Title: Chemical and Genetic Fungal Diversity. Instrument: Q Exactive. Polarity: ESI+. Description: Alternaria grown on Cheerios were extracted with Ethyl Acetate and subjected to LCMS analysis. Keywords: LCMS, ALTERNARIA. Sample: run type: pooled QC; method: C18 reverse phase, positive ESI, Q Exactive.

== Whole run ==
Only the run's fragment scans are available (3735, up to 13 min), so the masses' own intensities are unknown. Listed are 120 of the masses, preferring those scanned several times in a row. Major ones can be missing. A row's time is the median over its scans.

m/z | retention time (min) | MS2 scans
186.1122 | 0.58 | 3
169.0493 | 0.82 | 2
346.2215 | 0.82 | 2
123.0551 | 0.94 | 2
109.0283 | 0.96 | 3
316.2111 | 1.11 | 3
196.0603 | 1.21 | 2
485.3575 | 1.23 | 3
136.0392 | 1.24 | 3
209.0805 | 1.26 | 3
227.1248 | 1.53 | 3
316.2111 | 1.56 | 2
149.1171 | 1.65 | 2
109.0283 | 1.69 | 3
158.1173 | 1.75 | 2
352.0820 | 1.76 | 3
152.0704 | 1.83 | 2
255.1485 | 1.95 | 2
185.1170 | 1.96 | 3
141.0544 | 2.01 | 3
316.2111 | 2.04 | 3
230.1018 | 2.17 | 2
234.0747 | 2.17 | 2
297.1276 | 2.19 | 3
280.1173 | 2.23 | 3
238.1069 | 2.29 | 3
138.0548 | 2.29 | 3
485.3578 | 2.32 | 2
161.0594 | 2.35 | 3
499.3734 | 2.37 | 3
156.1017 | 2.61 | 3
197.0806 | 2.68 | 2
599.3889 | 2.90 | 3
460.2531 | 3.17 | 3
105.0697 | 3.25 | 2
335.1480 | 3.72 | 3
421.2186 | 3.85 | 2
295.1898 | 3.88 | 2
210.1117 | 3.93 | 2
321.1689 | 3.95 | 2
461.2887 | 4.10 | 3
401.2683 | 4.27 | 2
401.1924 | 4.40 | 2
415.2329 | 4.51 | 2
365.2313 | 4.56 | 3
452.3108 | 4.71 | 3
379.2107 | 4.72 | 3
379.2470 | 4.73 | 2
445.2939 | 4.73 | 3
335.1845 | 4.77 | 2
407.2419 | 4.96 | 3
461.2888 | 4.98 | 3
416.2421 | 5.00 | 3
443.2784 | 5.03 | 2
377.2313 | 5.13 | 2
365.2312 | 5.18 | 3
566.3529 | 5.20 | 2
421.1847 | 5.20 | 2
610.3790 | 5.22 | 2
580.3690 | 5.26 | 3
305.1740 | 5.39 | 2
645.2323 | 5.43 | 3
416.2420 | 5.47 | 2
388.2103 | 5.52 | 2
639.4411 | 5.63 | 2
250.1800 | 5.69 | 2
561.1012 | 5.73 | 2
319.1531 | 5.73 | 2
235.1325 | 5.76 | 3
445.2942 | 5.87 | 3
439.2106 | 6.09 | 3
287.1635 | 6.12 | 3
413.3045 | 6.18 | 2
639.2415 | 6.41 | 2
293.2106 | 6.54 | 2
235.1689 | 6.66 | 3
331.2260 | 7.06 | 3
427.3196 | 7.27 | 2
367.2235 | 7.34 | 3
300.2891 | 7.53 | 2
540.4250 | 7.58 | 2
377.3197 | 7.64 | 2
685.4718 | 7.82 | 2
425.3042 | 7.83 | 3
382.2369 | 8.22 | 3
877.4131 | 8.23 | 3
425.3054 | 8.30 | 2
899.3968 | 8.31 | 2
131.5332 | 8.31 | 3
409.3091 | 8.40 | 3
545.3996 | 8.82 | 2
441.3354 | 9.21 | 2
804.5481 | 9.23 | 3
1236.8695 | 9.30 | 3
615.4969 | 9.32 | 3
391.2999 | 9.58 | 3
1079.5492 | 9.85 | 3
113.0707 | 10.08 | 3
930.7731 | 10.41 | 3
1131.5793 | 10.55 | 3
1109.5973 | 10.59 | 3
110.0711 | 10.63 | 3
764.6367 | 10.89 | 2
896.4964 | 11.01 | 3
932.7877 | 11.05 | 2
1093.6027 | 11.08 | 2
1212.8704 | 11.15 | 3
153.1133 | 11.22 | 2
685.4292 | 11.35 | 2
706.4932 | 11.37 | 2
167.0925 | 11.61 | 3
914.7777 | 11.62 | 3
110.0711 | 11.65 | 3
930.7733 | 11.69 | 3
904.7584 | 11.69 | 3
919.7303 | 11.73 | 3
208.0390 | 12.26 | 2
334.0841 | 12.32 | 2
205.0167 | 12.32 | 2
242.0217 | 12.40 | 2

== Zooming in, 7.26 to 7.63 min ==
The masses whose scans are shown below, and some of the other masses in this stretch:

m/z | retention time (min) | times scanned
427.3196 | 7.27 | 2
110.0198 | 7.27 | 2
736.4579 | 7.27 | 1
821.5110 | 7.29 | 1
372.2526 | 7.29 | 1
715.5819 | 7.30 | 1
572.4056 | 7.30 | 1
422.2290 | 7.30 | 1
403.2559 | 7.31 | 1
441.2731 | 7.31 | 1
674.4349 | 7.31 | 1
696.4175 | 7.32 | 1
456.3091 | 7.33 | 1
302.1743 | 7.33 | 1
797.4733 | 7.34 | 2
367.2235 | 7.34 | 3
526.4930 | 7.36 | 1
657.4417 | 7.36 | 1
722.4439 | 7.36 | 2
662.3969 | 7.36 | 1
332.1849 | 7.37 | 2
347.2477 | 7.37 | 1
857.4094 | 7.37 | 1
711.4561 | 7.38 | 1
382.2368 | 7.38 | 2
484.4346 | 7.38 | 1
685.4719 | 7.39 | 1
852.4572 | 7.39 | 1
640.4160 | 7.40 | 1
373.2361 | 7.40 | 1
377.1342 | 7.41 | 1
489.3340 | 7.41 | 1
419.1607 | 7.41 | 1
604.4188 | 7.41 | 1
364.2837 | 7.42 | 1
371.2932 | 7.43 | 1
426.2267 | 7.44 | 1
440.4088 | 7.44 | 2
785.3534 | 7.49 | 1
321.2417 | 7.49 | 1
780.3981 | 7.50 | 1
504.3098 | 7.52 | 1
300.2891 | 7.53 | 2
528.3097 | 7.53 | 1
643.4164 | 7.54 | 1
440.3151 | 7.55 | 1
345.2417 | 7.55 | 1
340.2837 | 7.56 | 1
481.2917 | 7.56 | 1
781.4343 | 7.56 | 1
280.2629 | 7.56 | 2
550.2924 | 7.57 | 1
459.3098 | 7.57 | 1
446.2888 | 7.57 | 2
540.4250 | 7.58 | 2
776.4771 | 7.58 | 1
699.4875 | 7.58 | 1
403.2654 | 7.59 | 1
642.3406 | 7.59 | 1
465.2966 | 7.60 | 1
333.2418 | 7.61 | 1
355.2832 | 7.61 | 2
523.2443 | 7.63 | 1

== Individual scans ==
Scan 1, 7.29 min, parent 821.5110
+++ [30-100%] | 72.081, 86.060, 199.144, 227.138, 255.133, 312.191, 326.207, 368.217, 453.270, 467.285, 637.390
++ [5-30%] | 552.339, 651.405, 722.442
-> Small ions: 86.060 C4H8NO+, 72.081 C4H10N+. No confident formula. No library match.

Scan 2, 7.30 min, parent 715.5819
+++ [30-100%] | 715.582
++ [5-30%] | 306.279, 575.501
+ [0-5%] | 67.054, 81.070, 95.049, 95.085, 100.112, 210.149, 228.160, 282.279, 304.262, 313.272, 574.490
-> Tentative composition C40H79N2O8+. This ion alone may not settle the call. (p = 0.67).
Peaks: 715.582 = precursor; 575.501 = C37H67O4+; 313.272 = C19H37O3+; 306.279 = C20H36NO+; 304.262 = C20H34NO+; 282.279 = C18H36NO+; 228.160 = C12H22NO3+; 210.149 = C12H20NO2+; 100.112 = C6H14N+; 95.085 = C7H11+; 95.049 = C6H7O+; 81.070 = C6H9+; 67.054 = C5H7+

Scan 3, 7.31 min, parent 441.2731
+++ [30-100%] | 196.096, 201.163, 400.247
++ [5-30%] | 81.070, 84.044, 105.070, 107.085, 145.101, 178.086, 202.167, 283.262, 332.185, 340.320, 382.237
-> Ion formula C26H37N2O4+; adduct and structure open. This ion alone may not settle the call. (p = 0.90).
Peaks: 400.247 = C24H34NO4+ loss of C2H3N; 382.237 = C24H32NO3+ loss of C2H5NO; 332.185 = C19H26NO4+ loss of C7H11N; 201.163 = C15H21+; 196.096 = C10H14NO3+; 178.086 = C10H12NO2+; 145.101 = C11H13+; 107.085 = C8H11+; 105.070 = C8H9+; 84.044 = C4H6NO+; 81.070 = C6H9+

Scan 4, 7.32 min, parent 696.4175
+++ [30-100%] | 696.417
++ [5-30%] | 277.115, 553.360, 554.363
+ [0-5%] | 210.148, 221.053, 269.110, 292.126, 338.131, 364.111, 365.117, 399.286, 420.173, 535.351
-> C37H59N3NaO8+; most likely C37H59N3O8 as [M+Na]+. No structure assigned. (p = 0.93). Likely class: Peptidomimetics.
Peaks: 696.417 = precursor; 553.360 = C31H50N2NaO5+ loss of C6H9NO3; 420.173 = C18H27N3NaO7+; 399.286 = C24H40NaO3+; 365.117 = C25H17O3+; 338.131 = C13H21N3NaO6+; 292.126 = C12H19N3NaO4+; 277.115 = C12H18N2NaO4+; 269.110 = C10H18N2NaO5+; 221.053 = C8H10N2NaO4+; 210.148 = C12H20NO2+
Structure candidates for C37H59N3O8 [M+Na]+, most likely first: Fusaristatin B, C=C1NC(=O)C(C)C(CCC(C)C(=O)C=CC(C)=CCCC(C)CCCCCC)OC(=O)C(CCCC(=O)O)NC(=O)C(C)CNC1=O, p=0.49; not listed, p=0.51

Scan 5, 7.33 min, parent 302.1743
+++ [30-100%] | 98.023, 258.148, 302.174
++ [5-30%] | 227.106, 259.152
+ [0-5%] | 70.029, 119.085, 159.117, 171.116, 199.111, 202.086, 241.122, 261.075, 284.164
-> Ion formula C18H24NO3+; adduct and structure open. (p = 0.99).
Peaks: 302.174 = precursor; 284.164 = C18H22NO2+ loss of H2O; 258.148 = C16H20NO2+ loss of C2H4O; 227.106 = C15H15O2+ loss of C3H9NO; 202.086 = C12H12NO2+ loss of C6H12O; 199.111 = C14H15O+ loss of C4H9NO2; 159.117 = C12H15+ loss of C6H9NO3; 98.023 = C4H4NO2+; 70.029 = C3H4NO+

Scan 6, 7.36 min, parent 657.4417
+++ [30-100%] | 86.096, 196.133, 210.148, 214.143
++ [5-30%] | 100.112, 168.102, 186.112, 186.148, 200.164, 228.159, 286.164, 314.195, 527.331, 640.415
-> C33H61N4O9+; most likely C33H57N3O9 as [M+NH4]+. No structure assigned. (p = 0.99). Likely class: Peptidomimetics.
Peaks: 640.415 = C33H58N3O9+ loss of NH3; 527.331 = C27H47N2O8+ loss of C6H14N2O; 314.195 = C16H28NO5+; 286.164 = C14H24NO5+; 228.159 = C12H22NO3+; 214.143 = C11H20NO3+; 210.148 = C12H20NO2+; 200.164 = C11H22NO2+; 196.133 = C11H18NO2+; 186.148 = C10H20NO2+; 186.112 = C9H16NO3+; 168.102 = C9H14NO2+; 100.112 = C6H14N+; 86.096 = C5H12N+
Structure candidates for C33H57N3O9 [M+NH4]+, most likely first: Enniatin B, CC(C)C1OC(=O)C(C(C)C)N(C)C(=O)C(C(C)C)OC(=O)C(C(C)C)N(C)C(=O)C(C(C)C)OC(=O)C(C(C)C)N(C)C1=O, p=0.13; CCC(C)C1C(=O)OC(C(C)C)C(=O)N(C)C(C(C)C)C(=O)OC(C(C)C)C(=O)N(C)C(CC)C(=O)OC(C(C)C)C(=O)N1C (in silico), p=0.04; CCC(C)C1C(=O)OC(C(C)C)C(=O)N(C)C(C(C)CC)C(=O)OC(C(C)C)C(=O)N(C)C(C)C(=O)OC(C(C)C)C(=O)N1C, p=0.04; not listed, p=0.79

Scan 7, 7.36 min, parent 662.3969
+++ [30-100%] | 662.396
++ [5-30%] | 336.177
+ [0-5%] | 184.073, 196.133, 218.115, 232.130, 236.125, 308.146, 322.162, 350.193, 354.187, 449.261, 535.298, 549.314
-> Comes out with scan 6, and together they fit one molecule, C33H57N3O9, as [M+NH4]+ there and [M+Na]+ here. So this ion is probably C33H57N3NaO9+.
Peaks: 662.396 = precursor; 549.314 = C27H46N2NaO8+ loss of C6H11NO; 535.298 = C26H44N2NaO8+ loss of C7H13NO; 449.261 = C22H38N2NaO6+; 322.162 = C15H25NNaO5+; 308.146 = C14H23NNaO5+; 236.125 = C11H19NNaO3+; 232.130 = C12H19NNaO2+; 218.115 = C11H17NNaO2+; 196.133 = C11H18NO2+

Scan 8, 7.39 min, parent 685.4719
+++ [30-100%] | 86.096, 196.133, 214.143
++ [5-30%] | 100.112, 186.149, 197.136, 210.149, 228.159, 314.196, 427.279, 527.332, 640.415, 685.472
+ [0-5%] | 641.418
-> Ion formula C35H65N4O9+; adduct and structure open. (p = 0.99). Likely class: Peptidomimetics.
Peaks: 685.472 = precursor; 640.415 = C33H58N3O9+ loss of C2H7N; 527.332 = C27H47N2O8+ loss of C8H18N2O; 427.279 = C22H39N2O6+; 314.196 = C16H28NO5+; 228.159 = C12H22NO3+; 214.143 = C11H20NO3+; 210.149 = C12H20NO2+; 196.133 = C11H18NO2+; 186.149 = C10H20NO2+; 100.112 = C6H14N+; 86.096 = C5H12N+

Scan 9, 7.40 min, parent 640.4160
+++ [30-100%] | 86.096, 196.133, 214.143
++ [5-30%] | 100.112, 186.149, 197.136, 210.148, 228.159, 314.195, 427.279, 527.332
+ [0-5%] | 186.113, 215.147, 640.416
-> Comes out with scan 6, and together they fit one molecule, C33H57N3O9, as [M+NH4]+ there and [M+H]+ here. [M+H]+ of Enniatin B (C33H57N3O9); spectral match. CC(C)C1OC(=O)C(C(C)C)N(C)C(=O)C(C(C)C)OC(=O)C(C(C)C)N(C)C(=O)C(C(C)C)OC(=O)C(C(C)C)N(C)C1=O Stereochemistry is not determined. Compound class: Organic acids and derivatives > Peptidomimetics.
Peaks: 640.416 = precursor; 527.332 = C27H47N2O8+ loss of C6H11NO; 427.279 = C22H39N2O6+; 314.195 = C16H28NO5+; 214.143 = C11H20NO3+; 196.133 = C11H18NO2+; 186.149 = C10H20NO2+; 86.096 = C5H12N+

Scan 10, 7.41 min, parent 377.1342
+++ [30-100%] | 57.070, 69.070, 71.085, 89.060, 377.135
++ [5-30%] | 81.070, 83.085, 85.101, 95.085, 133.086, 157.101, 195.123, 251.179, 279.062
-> Ion formula C21H22NaO5+; adduct and structure open. This ion alone may not settle the call. (p = 0.92).
Peaks: 377.135 = precursor; 279.062 = C15H12NaO4+ loss of C6H10O; 157.101 = C12H13+; 95.085 = C7H11+; 85.101 = C6H13+; 83.085 = C6H11+; 81.070 = C6H9+; 71.085 = C5H11+; 69.070 = C5H9+; 57.070 = C4H9+

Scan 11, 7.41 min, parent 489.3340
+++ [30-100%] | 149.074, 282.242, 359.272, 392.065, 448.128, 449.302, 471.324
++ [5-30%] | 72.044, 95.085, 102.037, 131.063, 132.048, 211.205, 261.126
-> C25H49N2O5S+; most likely C25H48N2O5S as [M+H]+. No structure assigned. (p = 0.98). Likely class: Fatty Acyls.
Peaks: 471.324 = C25H47N2O4S+ loss of H2O; 449.302 = C22H45N2O5S+ loss of C3H4; 359.272 = C19H39N2O2S+ loss of C6H10O3; 282.242 = C17H32NO2+; 211.205 = C14H27O+; 149.074 = C5H13N2OS+; 132.048 = C5H10NOS+; 131.063 = C5H11N2S+; 102.037 = C4H8NS+; 95.085 = C7H11+; 72.044 = C3H6NO+
Structure candidates for C25H48N2O5S [M+H]+, most likely first: CCCCCCCCCCCCCC(=O)SCCNC(=O)CCNC(=O)C(O)C(C)(C)CO (in silico), p=0.12; not listed, p=0.88

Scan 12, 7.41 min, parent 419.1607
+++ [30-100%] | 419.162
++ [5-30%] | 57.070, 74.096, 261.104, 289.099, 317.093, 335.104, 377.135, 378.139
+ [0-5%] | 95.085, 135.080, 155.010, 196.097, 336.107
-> Small ions: 135.080 C9H11O+, 95.085 C7H11+, 74.096 C4H12N+, 57.070 C4H9+. No confident formula. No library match.

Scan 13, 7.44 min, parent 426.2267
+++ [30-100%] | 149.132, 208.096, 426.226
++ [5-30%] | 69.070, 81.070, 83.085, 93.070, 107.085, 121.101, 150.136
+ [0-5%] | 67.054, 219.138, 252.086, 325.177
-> Ion formula C25H32NO5+; adduct and structure open. (p = 0.93).
Peaks: 426.226 = precursor; 252.086 = C12H14NO5+ loss of C13H18; 219.138 = C14H19O2+; 208.096 = C11H14NO3+; 149.132 = C11H17+; 121.101 = C9H13+; 107.085 = C8H11+; 93.070 = C7H9+; 83.085 = C6H11+; 81.070 = C6H9+; 69.070 = C5H9+; 67.054 = C5H7+

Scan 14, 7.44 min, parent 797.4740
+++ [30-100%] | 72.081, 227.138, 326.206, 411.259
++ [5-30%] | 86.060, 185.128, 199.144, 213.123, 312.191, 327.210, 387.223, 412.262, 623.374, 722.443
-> Small ions: 86.060 C4H8NO+, 72.081 C4H10N+. No confident formula. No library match.

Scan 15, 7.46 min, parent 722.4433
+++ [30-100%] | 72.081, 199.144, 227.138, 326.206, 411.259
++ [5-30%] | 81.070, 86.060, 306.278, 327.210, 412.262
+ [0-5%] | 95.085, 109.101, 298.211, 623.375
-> Tentative composition C35H60N7O9+. (p = 0.51).
Peaks: 326.206 = C16H28N3O4+; 306.278 = C20H36NO+; 298.211 = C15H28N3O3+; 227.138 = C11H19N2O3+; 199.144 = C10H19N2O2+; 109.101 = C8H13+; 95.085 = C7H11+; 86.060 = C4H8NO+; 81.070 = C6H9+; 72.081 = C4H10N+

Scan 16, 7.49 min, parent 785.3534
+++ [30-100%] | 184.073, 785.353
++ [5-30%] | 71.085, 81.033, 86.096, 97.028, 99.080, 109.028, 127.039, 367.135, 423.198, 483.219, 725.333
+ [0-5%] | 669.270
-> Precursor loses C2H4O2 to 725.333. Small ions: 127.039 C6H7O3+, 109.028 C6H5O2+, 99.080 C6H11O+, 97.028 C5H5O2+, 86.096 C5H12N+, 81.033 C5H5O+, 71.085 C5H11+. No confident formula. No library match.

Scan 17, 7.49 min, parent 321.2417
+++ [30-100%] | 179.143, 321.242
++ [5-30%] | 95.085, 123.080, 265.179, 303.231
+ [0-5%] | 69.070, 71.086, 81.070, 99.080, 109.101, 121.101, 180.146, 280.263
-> A weak lead: FA 20:4;O, C20H32O3, [M+H]+. (p = 0.52).
Peaks: 321.242 = precursor; 303.231 = C20H31O2+ loss of H2O; 265.179 = C16H25O3+ loss of C4H8; 179.143 = C12H19O+ loss of C8H14O2; 123.080 = C8H11O+ loss of C12H22O2; 121.101 = C9H13+; 109.101 = C8H13+; 99.080 = C6H11O+; 95.085 = C7H11+; 81.070 = C6H9+; 71.086 = C5H11+

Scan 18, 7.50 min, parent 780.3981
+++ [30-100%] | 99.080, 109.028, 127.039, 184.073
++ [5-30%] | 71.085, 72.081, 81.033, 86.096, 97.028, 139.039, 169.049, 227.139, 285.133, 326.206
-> Small ions: 169.049 C8H9O4+, 139.039 C7H7O3+, 127.039 C6H7O3+, 109.028 C6H5O2+, 99.080 C6H11O+, 97.028 C5H5O2+, 86.096 C5H12N+, 81.033 C5H5O+, 72.081 C4H10N+, 71.085 C5H11+. No confident formula. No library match.

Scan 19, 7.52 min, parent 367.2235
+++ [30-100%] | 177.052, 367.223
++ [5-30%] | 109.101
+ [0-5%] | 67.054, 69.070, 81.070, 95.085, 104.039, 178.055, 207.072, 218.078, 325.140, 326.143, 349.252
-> C22H32NaO3+; most likely C22H32O3 as [M+Na]+. No structure assigned. (p = 0.91).
Peaks: 367.223 = precursor; 177.052 = C8H10NaO3+ loss of C14H22; 109.101 = C8H13+; 95.085 = C7H11+; 81.070 = C6H9+
Structure candidates for C22H32O3 [M+Na]+, most likely first: Tricycloalternarene 5b, COC1CCC2=C(CC3C(C(C)=CCC=C(C)C)CCC3(C)O2)C1=O, p=0.08; Tricycloalternarene 4a, COC1CCC(=O)C2=C1OC1(C)CC=C(C(C)CCC=C(C)C)C1C2, p=0.04; not listed, p=0.88

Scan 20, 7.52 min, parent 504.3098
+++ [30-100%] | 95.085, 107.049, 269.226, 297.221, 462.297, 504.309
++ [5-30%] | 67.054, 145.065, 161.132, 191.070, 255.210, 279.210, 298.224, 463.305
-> Ion formula C32H42NO4+; adduct and structure open. (p = 0.99).
Peaks: 504.309 = precursor; 297.221 = C21H29O+; 279.210 = C21H27+; 269.226 = C20H29+; 255.210 = C19H27+; 191.070 = C11H11O3+; 161.132 = C12H17+; 145.065 = C10H9O+; 107.049 = C7H7O+; 95.085 = C7H11+; 67.054 = C5H7+

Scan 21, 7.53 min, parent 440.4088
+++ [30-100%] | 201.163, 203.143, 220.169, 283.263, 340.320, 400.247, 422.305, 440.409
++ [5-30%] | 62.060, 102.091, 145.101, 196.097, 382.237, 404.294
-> C27H54NO3+; most likely C27H53NO3 as [M+H]+. No structure assigned. This scan alone may not settle the call. (p = 0.91).
Peaks: 440.409 = precursor; 340.320 = C21H42NO2+ loss of C6H12O; 283.263 = C18H35O2+ loss of C9H19NO; 220.169 = C14H22NO+; 203.143 = C14H19O+; 201.163 = C15H21+; 145.101 = C11H13+; 102.091 = C5H12NO+; 62.060 = C2H8NO+
Structure candidates for C27H53NO3 [M+H]+, most likely first: CCCCCCCCCCCCCCCC(=O)OCCN1C(C)(C)CC(O)CC1(C)C (in silico), p=0.18; not listed, p=0.82

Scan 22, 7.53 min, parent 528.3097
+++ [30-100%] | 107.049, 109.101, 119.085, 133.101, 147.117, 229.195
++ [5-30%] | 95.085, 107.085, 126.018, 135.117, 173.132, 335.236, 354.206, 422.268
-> Tentative composition C34H42NO4+. (p = 0.77).
Peaks: 422.268 = C27H36NO3+ loss of C7H6O; 354.206 = C22H28NO3+ loss of C12H14O; 335.236 = C24H31O+ loss of C10H11NO3; 229.195 = C17H25+; 173.132 = C13H17+; 147.117 = C11H15+; 135.117 = C10H15+; 133.101 = C10H13+; 126.018 = C5H4NO3+; 119.085 = C9H11+; 109.101 = C8H13+; 107.085 = C8H11+; 107.049 = C7H7O+; 95.085 = C7H11+
Structure candidates for C34H41NO4 [M+H]+, most likely first: C=CC(C)=CC1(C)C=C(C)C2C3CC(C)CC(C)C3C3Oc4ccc(cc4)CC4C(=O)NC(=O)C4C(=O)C1C32, p=0.15; C=CC(C)=CC1(C)C=C(C)C2C3CC(C)CC(C)C3C3Oc4ccc(cc4)CC4(O)C=C(C(=O)N4)C(=O)C1C32, p=0.10; Phomapyrrolidone B, CC1=CC2(C)C(=C(C)C3C4CC(C)CC(C)C4C4Oc5ccc(cc5)CC5C(O)=NC(=O)C5C(=O)C2C43)C1C, p=0.08; CC1=CC2(C)C(=C(C)C3C4CC(C)CC(C)C4C4Oc5ccc(cc5)CC5(O)C=C(C(=O)C2C43)C(O)=N5)C1C, p=0.03; not listed, p=0.64

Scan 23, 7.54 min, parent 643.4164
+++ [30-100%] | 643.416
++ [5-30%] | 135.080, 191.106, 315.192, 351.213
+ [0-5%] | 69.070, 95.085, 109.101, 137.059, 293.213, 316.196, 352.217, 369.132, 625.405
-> C36H60NaO8+; most likely C36H60O8 as [M+Na]+. No structure assigned. (p = 0.79).
Peaks: 643.416 = precursor; 625.405 = C36H58NaO7+ loss of H2O; 351.213 = C18H32NaO5+; 315.192 = C18H28NaO3+; 191.106 = C12H15O2+; 137.059 = C8H9O2+; 135.080 = C9H11O+; 109.101 = C8H13+; 95.085 = C7H11+; 69.070 = C5H9+

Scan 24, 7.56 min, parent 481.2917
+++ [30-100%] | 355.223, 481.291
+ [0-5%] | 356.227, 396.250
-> C28H42NaO5+; most likely C28H42O5 as [M+Na]+. No structure assigned. (p = 0.84). Likely class: Prenol lipids.
Peaks: 481.291 = precursor; 355.223 = C21H32NaO3+ loss of C7H10O2

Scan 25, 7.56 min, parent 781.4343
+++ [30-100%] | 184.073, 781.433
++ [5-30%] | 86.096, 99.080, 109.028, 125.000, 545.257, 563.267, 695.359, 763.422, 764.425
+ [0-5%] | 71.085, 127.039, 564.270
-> Small ions: 109.028 C6H5O2+, 99.080 C6H11O+, 86.096 C5H12N+. No confident formula. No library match.

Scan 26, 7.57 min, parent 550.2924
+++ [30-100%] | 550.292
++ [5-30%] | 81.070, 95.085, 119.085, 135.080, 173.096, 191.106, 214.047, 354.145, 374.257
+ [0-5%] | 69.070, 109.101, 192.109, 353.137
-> Tentative composition C34H41NNaO4+. This ion alone may not settle the call. (p = 0.72).
Peaks: 550.292 = precursor; 374.257 = C25H35NaO+•; 354.145 = C22H21NNaO2+ loss of C12H20O2; 353.137 = C22H20NNaO2+•; 214.047 = C10H9NNaO3+; 191.106 = C12H15O2+; 173.096 = C12H13O+; 135.080 = C9H11O+; 119.085 = C9H11+; 109.101 = C8H13+; 95.085 = C7H11+; 81.070 = C6H9+; 69.070 = C5H9+

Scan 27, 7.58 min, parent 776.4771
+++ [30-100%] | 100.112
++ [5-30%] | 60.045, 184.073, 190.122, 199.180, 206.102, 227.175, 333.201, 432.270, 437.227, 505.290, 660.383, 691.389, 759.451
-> Small ions: 100.112 C6H14N+, 60.045 C2H6NO+. No confident formula. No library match.

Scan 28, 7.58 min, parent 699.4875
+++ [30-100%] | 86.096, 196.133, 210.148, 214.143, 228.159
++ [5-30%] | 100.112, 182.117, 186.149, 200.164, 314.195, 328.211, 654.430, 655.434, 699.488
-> Tentative composition C36H67N4O9+. (p = 0.57).
Peaks: 699.488 = precursor; 654.430 = C34H60N3O9+ loss of C2H7N; 328.211 = C17H30NO5+; 314.195 = C16H28NO5+; 228.159 = C12H22NO3+; 214.143 = C11H20NO3+; 210.148 = C12H20NO2+; 200.164 = C11H22NO2+; 196.133 = C11H18NO2+; 186.149 = C10H20NO2+; 182.117 = C10H16NO2+; 100.112 = C6H14N+; 86.096 = C5H12N+

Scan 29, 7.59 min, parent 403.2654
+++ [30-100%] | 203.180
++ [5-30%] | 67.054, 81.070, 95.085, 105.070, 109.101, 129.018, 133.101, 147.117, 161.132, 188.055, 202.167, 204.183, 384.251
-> Small ions: 161.132 C12H17+, 147.117 C11H15+, 133.101 C10H13+, 129.018 C5H5O4+, 109.101 C8H13+, 105.070 C8H9+, 95.085 C7H11+, 81.070 C6H9+, 67.054 C5H7+. No confident formula. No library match.

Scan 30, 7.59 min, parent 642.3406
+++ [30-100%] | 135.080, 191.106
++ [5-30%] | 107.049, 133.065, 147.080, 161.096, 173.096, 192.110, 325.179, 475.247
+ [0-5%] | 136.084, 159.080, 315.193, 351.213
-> Tentatively CC(C)(c1ccc(OCC(O)COc2ccc(C(C)(C)c3ccc(OCC4CO4)cc3)cc2)cc1)c1ccc(OCC2CO2)cc1 (C39H44O7, [M+NH4]+). (p = 0.70). Likely class: Benzene and substituted derivatives.
Peaks: 475.247 = C30H35O5+ loss of C9H13NO2; 325.179 = C21H25O3+; 191.106 = C12H15O2+; 173.096 = C12H13O+; 161.096 = C11H13O+; 147.080 = C10H11O+; 135.080 = C9H11O+; 133.065 = C9H9O+; 107.049 = C7H7O+
Structure candidates for C39H44O7 [M+NH4]+, most likely first: CC(C)(c1ccc(OCC(O)COc2ccc(C(C)(C)c3ccc(OCC4CO4)cc3)cc2)cc1)c1ccc(OCC2CO2)cc1, p=0.70; not listed, p=0.30

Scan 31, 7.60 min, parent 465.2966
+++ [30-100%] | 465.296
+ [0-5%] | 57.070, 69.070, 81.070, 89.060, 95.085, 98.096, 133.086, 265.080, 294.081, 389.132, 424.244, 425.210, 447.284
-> C23H46O7P+; most likely C23H45O7P as [M+H]+. No structure assigned. (p = 0.90). Likely class: Glycerophospholipids. This scan alone may not settle the call.
Peaks: 465.296 = precursor; 133.086 = C6H13O3+; 95.085 = C7H11+; 89.060 = C4H9O2+; 81.070 = C6H9+; 69.070 = C5H9+; 57.070 = C4H9+
Structure candidates for C23H45O7P [M+H]+, most likely first: CCCCCCCCC=CCCCCCCCC(=O)OCC(O)COP(=O)(O)OCC, p=0.21; CCCCCCCCC=CCCCCCCCC(=O)OCC(O)COP(=O)(OC)OC, p=0.04; not listed, p=0.75

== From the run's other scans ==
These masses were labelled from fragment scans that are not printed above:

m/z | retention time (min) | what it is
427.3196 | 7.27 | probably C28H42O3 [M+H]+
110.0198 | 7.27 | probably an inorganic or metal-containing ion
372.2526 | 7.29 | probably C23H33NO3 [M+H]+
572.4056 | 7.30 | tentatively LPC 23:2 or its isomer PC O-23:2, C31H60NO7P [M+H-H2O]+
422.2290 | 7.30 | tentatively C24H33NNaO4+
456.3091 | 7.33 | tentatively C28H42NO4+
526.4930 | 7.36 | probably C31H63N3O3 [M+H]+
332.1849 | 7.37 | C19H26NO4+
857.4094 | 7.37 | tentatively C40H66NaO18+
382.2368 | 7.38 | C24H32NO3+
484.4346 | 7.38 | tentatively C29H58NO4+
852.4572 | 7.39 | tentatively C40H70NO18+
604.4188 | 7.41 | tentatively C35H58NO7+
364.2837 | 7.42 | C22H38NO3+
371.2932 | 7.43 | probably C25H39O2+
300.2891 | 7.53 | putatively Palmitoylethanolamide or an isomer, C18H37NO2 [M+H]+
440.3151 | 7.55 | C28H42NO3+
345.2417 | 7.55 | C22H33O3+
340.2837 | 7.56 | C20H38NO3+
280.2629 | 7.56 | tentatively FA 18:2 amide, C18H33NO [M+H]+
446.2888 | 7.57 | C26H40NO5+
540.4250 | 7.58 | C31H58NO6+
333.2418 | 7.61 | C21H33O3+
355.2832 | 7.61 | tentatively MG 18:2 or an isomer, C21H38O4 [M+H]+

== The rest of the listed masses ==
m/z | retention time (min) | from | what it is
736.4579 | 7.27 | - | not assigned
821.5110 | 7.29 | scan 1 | not assigned
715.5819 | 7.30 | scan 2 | tentatively C40H79N2O8+
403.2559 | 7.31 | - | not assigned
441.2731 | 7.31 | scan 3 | probably C26H37N2O4+
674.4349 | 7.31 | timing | probably [M+H]+ of the molecule that gives 696.4175 (C37H59N3O8)
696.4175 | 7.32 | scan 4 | probably C37H59N3O8 [M+Na]+
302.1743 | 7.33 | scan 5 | C18H24NO3+
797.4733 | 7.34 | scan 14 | not assigned
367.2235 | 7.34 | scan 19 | probably C22H32O3 [M+Na]+
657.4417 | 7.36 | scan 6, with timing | probably [M+NH4]+ of the molecule that gives 640.4160 (putatively Enniatin B)
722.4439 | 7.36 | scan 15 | tentatively C35H60N7O9+
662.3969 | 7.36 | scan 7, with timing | probably [M+Na]+ of the molecule that gives 640.4160 (putatively Enniatin B)
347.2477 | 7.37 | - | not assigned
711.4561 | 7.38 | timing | probably [2M+Na]+ of the molecule that gives 367.2235 (C22H32O3)
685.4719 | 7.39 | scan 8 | C35H65N4O9+
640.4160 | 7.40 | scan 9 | putatively Enniatin B, C33H57N3O9 [M+H]+
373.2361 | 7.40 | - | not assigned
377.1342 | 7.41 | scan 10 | probably C21H22NaO5+
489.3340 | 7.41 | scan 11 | probably C25H48N2O5S [M+H]+
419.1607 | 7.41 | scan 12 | not assigned
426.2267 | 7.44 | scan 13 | C25H32NO5+
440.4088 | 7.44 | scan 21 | probably C27H53NO3 [M+H]+
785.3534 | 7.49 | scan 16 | not assigned
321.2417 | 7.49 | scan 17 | tentatively FA 20:4;O, C20H32O3 [M+H]+
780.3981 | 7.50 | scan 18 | not assigned
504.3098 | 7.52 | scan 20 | C32H42NO4+
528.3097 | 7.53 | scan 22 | tentatively C34H42NO4+
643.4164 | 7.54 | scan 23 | probably C36H60O8 [M+Na]+
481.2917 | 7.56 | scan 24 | probably C28H42O5 [M+Na]+
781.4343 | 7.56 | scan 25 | not assigned
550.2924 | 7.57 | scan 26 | tentatively C34H41NNaO4+
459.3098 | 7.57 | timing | probably [M+H]+ of the molecule that gives 481.2917 (C28H42O5)
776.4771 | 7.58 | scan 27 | not assigned
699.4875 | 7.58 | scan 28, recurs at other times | tentatively C36H67N4O9+ (perhaps background, or a peak's tail)
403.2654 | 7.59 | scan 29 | not assigned
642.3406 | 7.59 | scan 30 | tentatively CC(C)(c1ccc(OCC(O)COc2ccc(C(C)(C)c3ccc(OCC4CO4)cc3)cc2)cc1)c1ccc(OCC2CO2)cc1, C39H44O7 [M+NH4]+, usually a lab contaminant
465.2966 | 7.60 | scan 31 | probably C23H45O7P [M+H]+
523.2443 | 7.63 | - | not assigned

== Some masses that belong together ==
- At 7.32 min, 2 masses probably come from one molecule, C37H59N3O8: 696.4175 [M+Na]+ and 674.4349 [M+H]+.
- At 7.34 min, 2 masses probably come from one molecule, C22H32O3: 367.2235 [M+Na]+ and 711.4561 [2M+Na]+.
- At 7.40 min, 3 masses probably come from one molecule, putatively Enniatin B (C33H57N3O9): 640.4160 [M+H]+, 662.3969 [M+Na]+ and 657.4417 [M+NH4]+.
- At 7.56 min, 2 masses probably come from one molecule, C28H42O5: 481.2917 [M+Na]+ and 459.3098 [M+H]+.